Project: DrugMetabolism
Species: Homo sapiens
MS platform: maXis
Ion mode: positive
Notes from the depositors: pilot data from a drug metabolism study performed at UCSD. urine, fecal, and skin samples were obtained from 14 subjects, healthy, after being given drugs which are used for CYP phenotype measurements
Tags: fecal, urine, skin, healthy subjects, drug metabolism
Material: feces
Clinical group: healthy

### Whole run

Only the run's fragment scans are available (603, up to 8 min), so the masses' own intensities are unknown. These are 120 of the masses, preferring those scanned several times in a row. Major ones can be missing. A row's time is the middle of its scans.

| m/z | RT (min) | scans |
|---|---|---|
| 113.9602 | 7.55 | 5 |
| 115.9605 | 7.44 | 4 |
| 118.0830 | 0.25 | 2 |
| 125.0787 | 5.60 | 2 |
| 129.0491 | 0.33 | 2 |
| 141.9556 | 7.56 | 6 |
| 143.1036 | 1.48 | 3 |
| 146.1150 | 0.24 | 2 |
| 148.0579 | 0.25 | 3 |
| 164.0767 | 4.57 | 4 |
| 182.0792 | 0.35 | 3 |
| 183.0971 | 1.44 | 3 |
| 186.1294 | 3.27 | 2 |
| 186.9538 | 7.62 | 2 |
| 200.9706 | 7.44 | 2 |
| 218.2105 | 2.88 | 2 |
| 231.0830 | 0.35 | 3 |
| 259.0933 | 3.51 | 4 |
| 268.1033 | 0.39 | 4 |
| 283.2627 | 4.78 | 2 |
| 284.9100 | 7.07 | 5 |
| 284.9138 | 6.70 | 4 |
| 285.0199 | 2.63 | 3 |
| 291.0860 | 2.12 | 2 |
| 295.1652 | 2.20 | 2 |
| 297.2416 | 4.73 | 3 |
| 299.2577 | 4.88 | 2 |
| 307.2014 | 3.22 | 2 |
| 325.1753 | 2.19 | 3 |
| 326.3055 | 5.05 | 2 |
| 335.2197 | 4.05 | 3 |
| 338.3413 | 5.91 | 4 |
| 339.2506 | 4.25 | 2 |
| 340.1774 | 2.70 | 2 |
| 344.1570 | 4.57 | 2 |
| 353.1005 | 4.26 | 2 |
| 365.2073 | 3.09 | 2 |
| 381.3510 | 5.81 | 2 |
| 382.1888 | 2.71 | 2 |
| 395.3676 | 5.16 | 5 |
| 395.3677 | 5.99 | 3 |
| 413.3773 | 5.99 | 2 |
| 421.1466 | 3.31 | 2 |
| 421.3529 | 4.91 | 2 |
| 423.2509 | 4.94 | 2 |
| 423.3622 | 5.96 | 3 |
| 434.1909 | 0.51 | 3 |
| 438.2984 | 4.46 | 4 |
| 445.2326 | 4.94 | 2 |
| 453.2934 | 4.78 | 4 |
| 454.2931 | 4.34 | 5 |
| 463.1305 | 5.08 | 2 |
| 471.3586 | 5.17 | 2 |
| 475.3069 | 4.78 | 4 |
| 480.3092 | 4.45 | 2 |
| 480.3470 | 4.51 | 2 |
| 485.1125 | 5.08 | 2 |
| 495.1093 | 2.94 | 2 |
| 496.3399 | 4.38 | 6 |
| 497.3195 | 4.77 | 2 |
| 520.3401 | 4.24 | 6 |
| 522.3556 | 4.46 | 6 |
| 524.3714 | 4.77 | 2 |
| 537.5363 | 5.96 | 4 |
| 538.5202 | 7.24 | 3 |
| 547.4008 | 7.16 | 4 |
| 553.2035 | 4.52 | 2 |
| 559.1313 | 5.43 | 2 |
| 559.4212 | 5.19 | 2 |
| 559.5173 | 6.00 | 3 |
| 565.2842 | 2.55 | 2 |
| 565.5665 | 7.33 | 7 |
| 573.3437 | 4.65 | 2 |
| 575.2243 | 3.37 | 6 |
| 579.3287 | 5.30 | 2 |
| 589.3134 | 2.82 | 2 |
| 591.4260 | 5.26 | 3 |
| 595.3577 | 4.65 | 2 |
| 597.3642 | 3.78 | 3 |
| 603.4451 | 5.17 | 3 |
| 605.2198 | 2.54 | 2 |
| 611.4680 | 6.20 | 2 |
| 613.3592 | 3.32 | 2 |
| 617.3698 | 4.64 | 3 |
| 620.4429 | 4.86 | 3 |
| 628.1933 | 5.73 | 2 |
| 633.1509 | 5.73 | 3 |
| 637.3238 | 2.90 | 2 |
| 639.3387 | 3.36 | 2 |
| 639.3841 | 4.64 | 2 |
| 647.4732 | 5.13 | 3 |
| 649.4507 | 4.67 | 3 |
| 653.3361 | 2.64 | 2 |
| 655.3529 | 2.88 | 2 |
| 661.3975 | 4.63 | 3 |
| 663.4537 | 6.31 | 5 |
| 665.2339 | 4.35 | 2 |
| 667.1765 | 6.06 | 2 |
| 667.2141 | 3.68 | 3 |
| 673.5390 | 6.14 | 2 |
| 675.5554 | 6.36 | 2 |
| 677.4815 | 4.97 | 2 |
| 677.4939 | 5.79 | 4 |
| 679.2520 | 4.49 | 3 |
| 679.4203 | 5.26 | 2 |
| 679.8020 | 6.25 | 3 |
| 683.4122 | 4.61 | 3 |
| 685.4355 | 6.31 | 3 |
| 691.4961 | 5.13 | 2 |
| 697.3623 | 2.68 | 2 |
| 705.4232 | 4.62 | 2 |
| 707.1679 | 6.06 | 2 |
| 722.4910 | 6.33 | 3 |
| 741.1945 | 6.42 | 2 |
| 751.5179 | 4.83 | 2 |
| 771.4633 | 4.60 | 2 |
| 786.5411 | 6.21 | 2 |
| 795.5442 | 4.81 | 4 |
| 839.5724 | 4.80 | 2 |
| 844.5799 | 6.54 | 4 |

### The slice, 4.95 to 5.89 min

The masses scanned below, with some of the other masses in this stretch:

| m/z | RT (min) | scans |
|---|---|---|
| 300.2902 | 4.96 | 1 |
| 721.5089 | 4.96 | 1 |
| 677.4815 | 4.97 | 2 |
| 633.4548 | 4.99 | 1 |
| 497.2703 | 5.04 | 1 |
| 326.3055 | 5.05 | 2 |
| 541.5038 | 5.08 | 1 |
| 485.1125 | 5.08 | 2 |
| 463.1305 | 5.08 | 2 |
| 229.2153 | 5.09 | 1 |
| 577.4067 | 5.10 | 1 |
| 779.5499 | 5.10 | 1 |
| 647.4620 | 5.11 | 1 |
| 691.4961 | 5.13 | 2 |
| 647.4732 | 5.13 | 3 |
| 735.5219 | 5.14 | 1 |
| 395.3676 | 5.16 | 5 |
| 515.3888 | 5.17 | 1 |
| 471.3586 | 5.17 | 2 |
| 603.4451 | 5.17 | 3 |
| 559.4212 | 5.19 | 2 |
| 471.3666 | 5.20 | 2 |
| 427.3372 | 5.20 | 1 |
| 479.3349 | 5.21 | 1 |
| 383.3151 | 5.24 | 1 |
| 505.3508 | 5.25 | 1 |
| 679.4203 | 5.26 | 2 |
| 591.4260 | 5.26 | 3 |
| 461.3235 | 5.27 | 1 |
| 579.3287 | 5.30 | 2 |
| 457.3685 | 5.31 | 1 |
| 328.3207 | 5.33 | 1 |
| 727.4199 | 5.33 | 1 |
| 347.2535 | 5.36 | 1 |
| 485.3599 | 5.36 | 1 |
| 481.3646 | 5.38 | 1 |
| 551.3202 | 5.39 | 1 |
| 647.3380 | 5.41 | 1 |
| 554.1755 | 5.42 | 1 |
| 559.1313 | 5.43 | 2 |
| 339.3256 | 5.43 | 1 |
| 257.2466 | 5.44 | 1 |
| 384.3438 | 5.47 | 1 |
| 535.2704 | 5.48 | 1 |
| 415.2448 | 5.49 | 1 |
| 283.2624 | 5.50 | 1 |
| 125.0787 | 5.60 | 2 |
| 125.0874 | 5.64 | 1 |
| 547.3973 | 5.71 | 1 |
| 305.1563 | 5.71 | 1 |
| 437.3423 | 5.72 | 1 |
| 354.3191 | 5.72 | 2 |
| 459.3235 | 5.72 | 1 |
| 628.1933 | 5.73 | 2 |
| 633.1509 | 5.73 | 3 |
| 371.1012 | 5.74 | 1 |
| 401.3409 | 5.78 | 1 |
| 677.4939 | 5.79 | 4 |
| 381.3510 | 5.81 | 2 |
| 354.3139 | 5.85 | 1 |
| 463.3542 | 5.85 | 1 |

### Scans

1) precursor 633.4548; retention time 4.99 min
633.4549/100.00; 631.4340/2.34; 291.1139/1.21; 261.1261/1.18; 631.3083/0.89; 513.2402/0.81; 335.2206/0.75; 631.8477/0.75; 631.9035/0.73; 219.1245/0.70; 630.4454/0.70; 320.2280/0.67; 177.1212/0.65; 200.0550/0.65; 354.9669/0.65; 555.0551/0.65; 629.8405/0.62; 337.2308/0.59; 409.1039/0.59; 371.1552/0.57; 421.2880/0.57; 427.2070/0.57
Best ion formula, uncertain: C32H66NaO10+. Another ion of the same compound would help confirm this.

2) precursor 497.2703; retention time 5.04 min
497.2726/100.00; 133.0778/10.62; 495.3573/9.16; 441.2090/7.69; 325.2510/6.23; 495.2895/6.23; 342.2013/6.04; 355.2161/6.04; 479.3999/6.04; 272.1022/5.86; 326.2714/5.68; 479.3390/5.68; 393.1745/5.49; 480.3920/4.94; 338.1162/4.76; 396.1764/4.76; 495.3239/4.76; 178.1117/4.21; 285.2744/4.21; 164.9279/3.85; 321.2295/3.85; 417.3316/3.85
Ion formula C24H42NaO9+; adduct and structure open. Another ion of the same compound would help confirm this.

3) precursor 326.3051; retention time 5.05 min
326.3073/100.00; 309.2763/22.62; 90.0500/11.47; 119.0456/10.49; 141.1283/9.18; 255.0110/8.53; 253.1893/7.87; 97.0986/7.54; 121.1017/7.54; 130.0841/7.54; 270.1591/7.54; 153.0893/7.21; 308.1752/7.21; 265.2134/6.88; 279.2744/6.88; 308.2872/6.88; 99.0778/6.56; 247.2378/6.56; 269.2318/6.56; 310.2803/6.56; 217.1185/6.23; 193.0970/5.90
Ion formula C20H40NO2+; adduct and structure open.

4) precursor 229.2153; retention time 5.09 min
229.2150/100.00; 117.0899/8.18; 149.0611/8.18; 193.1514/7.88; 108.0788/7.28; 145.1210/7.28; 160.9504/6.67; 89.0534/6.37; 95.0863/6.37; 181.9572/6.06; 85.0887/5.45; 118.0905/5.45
C14H29O2+; most likely C14H28O2 as [M+H]+. No structure assigned.

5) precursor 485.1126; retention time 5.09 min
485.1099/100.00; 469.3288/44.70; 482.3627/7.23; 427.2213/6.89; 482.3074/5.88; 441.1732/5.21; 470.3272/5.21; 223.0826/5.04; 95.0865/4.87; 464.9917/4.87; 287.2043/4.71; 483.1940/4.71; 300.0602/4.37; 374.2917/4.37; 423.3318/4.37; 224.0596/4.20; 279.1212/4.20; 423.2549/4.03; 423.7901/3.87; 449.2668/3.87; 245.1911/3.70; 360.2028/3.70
Best ion formula, uncertain: C23H21F3N2NaO3S+. Another ion of the same compound would help confirm this.

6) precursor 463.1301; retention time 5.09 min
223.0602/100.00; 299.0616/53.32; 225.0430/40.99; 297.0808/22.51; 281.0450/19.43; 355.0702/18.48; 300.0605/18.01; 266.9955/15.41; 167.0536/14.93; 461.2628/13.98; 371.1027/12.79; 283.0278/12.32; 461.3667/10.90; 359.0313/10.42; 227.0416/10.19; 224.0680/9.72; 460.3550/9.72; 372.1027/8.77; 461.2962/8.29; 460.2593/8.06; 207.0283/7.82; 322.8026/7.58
Likely siloxane background ion. Confidence 0.79.

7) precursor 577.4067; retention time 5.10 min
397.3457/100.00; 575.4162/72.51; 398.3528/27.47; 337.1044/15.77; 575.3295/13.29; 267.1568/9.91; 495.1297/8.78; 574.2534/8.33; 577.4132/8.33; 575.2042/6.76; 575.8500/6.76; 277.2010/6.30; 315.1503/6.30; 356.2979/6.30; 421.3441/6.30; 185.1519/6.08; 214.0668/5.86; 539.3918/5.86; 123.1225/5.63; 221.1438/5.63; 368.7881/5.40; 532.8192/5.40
Best ion formula, uncertain: C34H57O7+. This scan alone may not settle the call. Confidence 0.78.
Assigned peaks:
185.1519 C11H21O2+
267.1568 C15H23O4+
277.2010 C14H29O5+
397.3457 C28H45O+
539.3918 C31H55O7+ (loss of C3H2)
577.4132 C34H57O7+ precursor
Candidates for C34H56O7 [M+H]+, with the chance of each:
CC1CCC2(CC3CC4C5CCC6CC(OC7OC(CO)C(O)C(O)C7O)CCC6(C)C5CCC4(C)C3C2C)OC1 (16%)
CC(C)C(C)CCC(C)C1CCC2C3CC=C4CC(OC5OC(CO)C(O)C(O)C5O)CCC4(C)C3C(=O)CC12C (10%)
not listed (74%)

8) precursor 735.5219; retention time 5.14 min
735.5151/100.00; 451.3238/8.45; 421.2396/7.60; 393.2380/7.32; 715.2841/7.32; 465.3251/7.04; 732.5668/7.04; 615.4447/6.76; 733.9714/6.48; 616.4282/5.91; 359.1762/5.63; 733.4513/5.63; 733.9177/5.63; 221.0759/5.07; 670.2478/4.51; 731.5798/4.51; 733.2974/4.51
Best ion formula, uncertain: C37H76NaO12+. Another ion of the same compound would help confirm this.

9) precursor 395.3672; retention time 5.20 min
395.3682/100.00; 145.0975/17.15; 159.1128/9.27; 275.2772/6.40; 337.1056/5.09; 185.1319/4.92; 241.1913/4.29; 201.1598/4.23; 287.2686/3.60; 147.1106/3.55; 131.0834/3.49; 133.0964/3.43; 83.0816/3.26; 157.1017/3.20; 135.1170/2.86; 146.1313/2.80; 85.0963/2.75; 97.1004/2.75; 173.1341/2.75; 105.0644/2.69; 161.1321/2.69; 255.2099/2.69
Best ion formula, uncertain: C29H47+.

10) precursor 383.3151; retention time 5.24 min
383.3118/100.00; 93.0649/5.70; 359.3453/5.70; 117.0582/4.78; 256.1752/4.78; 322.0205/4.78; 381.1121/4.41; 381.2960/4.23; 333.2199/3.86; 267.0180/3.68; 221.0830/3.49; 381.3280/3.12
Best ion formula, uncertain: C23H43O4+. This scan alone may not settle the call.

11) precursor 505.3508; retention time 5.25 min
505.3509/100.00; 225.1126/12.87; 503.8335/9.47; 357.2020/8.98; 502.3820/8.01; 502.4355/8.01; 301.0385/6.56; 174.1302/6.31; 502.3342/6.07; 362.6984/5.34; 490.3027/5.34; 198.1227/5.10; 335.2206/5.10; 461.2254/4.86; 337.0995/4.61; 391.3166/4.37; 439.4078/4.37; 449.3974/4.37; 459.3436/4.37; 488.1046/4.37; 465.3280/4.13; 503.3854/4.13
Best ion formula, uncertain: C28H50NaO6+. Another ion of the same compound would help confirm this.

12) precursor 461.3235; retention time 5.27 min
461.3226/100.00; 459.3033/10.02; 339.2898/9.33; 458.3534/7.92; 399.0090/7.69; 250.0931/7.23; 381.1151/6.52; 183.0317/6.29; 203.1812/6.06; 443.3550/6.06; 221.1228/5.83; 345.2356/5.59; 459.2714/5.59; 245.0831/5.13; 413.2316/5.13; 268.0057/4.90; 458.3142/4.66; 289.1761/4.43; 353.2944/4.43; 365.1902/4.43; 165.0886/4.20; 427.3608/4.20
Best ion formula, uncertain: C28H45O5+. This scan alone may not settle the call.

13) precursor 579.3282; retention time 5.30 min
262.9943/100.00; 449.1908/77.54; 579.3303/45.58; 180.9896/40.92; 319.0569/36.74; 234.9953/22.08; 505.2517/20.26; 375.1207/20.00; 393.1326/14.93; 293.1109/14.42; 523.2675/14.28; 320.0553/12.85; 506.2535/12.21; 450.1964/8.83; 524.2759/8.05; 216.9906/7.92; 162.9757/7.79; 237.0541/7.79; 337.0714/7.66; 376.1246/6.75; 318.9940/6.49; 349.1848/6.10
Best ion formula, uncertain: C28H52O10P+. Confidence 0.67.
Assigned peaks:
180.9896 C4H6O6P+
216.9906 C7H6O6P+
237.0541 C15H9O3+
293.1109 C12H22O6P+
393.1326 C16H26O9P+
449.1908 C20H34O9P+
505.2517 C24H42O9P+ (loss of C4H10O)
523.2675 C24H44O10P+ (loss of C4H8)
579.3303 C28H52O10P+ precursor

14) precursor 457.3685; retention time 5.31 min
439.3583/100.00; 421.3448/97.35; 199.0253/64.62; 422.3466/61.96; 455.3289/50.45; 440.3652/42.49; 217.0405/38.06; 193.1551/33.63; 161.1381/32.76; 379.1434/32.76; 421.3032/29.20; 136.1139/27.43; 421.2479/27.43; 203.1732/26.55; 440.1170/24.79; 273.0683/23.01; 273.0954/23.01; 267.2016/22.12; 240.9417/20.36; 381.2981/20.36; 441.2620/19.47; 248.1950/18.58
Ion formula C30H49O3+; adduct and structure open.

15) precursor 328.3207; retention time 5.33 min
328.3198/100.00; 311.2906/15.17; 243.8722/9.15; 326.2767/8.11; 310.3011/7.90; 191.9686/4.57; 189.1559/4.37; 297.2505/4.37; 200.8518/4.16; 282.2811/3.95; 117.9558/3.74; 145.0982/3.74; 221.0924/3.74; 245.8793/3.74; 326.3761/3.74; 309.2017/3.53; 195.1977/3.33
Best ion formula, uncertain: C20H42NO2+.

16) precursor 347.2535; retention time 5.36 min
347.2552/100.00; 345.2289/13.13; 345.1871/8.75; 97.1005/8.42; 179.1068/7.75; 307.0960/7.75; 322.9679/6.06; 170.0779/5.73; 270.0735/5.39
Ion formula C20H36NaO3+; adduct and structure open. Another ion of the same compound would help confirm this.

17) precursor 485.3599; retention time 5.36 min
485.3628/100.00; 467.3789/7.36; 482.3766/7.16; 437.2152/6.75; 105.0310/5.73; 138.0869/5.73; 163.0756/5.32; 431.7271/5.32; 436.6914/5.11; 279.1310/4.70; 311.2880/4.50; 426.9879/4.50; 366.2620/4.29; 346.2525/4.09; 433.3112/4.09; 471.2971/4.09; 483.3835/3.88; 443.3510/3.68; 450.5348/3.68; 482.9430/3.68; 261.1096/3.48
Ion formula C29H50NaO4+; adduct and structure open. Another ion of the same compound would help confirm this.

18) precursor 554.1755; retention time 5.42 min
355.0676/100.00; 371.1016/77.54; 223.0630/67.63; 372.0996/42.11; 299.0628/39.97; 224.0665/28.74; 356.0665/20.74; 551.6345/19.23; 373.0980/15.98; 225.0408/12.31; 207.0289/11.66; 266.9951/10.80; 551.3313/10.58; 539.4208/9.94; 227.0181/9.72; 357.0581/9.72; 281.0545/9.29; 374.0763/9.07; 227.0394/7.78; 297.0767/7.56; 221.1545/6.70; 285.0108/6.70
Likely siloxane background ion. Confidence 0.95.

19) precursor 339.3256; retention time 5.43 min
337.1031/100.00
Ion formula C22H43O2+; adduct and structure open. This scan alone may not settle the call. Some main peaks are unassigned, so the spectrum may be mixed.

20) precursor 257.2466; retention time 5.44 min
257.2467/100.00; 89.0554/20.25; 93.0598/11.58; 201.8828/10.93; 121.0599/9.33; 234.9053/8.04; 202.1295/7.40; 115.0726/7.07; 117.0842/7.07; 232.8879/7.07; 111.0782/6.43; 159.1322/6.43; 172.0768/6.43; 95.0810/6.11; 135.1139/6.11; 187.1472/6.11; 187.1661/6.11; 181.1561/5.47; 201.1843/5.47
Ion formula C16H33O2+; adduct and structure open. This scan alone may not settle the call.

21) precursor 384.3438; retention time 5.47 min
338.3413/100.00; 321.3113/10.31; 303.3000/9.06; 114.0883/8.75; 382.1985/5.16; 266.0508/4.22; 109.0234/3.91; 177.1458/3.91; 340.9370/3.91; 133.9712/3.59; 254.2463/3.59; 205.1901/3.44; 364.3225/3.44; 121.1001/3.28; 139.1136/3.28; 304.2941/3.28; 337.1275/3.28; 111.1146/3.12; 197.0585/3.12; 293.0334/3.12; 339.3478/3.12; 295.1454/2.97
Ion formula C23H46NO3+; adduct and structure open. This scan alone may not settle the call. Confidence 0.94.
Assigned peaks:
303.3000 C22H39+
321.3113 C22H41O+ (loss of CH5NO2)
338.3413 C22H44NO+ (loss of CH2O2)

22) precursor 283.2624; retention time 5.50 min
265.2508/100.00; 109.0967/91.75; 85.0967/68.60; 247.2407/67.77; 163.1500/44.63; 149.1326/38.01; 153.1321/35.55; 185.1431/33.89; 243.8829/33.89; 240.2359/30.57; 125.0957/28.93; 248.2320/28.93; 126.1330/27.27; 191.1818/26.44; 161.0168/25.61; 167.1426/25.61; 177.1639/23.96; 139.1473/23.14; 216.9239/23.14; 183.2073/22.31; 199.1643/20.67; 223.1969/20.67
Ion formula C18H35O2+; adduct and structure open. Some main peaks are unassigned, so the spectrum may be mixed.

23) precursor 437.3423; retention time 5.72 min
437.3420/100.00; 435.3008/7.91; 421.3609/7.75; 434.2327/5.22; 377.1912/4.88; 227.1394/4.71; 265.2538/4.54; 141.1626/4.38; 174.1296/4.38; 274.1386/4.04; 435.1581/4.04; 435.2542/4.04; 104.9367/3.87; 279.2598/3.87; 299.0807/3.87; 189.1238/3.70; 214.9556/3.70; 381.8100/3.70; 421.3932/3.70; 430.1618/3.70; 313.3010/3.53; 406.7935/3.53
Best ion formula, uncertain: C30H45O2+. This scan alone may not settle the call.

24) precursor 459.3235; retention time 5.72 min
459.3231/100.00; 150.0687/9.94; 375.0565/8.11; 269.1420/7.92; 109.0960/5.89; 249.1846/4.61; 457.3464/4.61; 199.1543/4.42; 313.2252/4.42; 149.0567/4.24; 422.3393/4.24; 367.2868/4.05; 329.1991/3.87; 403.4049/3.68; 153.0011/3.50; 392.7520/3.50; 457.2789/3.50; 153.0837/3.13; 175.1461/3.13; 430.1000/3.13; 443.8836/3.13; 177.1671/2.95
Best ion formula, uncertain: C30H44NaO2+. Another ion of the same compound would help confirm this.

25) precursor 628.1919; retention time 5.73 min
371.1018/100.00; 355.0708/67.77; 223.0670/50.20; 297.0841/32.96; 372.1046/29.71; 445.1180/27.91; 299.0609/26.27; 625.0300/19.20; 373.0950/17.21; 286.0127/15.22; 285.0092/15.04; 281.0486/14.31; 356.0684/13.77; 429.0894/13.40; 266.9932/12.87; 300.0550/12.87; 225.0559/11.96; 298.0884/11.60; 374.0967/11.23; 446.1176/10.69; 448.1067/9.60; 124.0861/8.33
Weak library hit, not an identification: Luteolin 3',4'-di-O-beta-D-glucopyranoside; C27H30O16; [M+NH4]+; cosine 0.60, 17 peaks. No formula scored well.

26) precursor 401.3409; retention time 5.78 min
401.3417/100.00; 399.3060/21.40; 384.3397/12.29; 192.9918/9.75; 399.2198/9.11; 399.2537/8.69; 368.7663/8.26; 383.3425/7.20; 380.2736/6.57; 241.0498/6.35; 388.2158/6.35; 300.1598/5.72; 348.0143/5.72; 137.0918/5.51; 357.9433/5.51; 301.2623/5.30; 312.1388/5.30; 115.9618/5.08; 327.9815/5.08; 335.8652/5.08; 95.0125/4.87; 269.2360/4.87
Ion formula C27H45O2+; adduct and structure open. This scan alone may not settle the call.

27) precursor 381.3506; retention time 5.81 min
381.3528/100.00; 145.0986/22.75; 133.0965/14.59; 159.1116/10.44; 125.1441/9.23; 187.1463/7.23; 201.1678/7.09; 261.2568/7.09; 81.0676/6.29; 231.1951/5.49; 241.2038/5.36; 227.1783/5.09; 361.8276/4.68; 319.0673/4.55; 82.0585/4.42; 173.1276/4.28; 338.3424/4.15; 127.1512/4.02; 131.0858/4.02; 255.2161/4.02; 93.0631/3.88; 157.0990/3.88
Best ion formula, uncertain: C28H45+. This scan alone may not settle the call.

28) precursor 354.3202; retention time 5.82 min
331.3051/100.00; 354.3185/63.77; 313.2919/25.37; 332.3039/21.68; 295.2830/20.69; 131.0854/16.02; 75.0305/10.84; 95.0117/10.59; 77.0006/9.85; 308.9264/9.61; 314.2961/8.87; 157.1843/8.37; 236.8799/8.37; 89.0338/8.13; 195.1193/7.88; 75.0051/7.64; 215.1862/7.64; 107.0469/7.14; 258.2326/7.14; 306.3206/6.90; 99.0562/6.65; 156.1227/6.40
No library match. No formula scored well. Low-mass fragments fit 131.0854 C10H11+, 99.0562 C4H7N2O+.

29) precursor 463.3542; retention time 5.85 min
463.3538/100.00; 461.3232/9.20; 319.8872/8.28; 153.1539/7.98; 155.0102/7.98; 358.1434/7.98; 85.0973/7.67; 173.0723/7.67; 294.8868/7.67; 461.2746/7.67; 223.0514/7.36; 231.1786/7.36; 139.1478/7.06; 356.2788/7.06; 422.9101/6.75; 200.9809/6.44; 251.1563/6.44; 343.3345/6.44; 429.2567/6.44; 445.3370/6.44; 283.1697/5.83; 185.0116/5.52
Best ion formula, uncertain: C30H48NaO2+. Another ion of the same compound would help confirm this.

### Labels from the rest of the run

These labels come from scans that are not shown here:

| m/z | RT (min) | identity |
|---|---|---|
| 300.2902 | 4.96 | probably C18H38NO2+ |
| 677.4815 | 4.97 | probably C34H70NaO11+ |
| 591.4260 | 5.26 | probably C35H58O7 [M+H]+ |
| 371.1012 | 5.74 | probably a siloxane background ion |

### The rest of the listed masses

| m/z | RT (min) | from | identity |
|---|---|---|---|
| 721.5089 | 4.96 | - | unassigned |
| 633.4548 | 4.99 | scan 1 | tentatively C32H66NaO10+ |
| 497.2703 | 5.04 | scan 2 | probably C24H42NaO9+ |
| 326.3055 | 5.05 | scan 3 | probably C20H40NO2+ |
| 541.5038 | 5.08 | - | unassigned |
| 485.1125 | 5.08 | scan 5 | tentatively C23H21F3N2NaO3S+ |
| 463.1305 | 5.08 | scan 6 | probably a siloxane background ion |
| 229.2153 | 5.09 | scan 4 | probably C14H28O2 [M+H]+ |
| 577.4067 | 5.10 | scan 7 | tentatively C34H57O7+ |
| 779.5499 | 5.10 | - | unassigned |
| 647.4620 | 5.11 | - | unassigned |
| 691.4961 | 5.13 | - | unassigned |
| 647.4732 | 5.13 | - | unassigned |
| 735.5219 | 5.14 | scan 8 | tentatively C37H76NaO12+ |
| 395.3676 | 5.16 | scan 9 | tentatively C29H47+ |
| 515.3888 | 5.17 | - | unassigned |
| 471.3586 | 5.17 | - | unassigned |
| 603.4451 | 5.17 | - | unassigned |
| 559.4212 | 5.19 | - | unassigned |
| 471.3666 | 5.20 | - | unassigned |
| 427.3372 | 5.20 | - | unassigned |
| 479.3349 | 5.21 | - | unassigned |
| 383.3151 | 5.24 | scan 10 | tentatively C23H43O4+ |
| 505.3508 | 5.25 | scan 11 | tentatively C28H50NaO6+ |
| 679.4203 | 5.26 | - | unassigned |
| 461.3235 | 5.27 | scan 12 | tentatively C28H45O5+ |
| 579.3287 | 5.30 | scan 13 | tentatively C28H52O10P+ |
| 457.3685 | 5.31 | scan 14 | probably C30H49O3+ |
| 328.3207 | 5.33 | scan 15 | tentatively C20H42NO2+ |
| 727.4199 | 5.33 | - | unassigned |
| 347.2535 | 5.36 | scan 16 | probably C20H36NaO3+ |
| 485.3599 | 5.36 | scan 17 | probably C29H50NaO4+ |
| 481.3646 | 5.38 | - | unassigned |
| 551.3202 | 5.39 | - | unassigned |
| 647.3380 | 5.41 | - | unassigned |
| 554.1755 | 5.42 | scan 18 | probably a siloxane background ion |
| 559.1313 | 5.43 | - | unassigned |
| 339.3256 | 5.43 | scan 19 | probably C22H43O2+ (the spectrum may be mixed) |
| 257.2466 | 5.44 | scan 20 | probably C16H33O2+ |
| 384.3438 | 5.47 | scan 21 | probably C23H46NO3+ |
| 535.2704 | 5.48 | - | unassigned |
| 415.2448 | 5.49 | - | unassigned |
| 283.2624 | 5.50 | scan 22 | probably C18H35O2+ (the spectrum may be mixed) |
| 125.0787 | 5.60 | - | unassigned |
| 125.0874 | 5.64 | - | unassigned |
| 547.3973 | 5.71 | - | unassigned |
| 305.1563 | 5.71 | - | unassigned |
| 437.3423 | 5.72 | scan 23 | tentatively C30H45O2+ |
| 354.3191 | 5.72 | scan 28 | unassigned |
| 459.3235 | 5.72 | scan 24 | tentatively C30H44NaO2+ |
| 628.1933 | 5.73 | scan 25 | unassigned |
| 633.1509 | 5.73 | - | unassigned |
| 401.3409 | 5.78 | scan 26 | probably C27H45O2+ |
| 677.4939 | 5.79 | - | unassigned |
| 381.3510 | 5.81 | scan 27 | tentatively C28H45+ |
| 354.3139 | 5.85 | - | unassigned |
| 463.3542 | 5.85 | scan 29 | tentatively C30H48NaO2+ |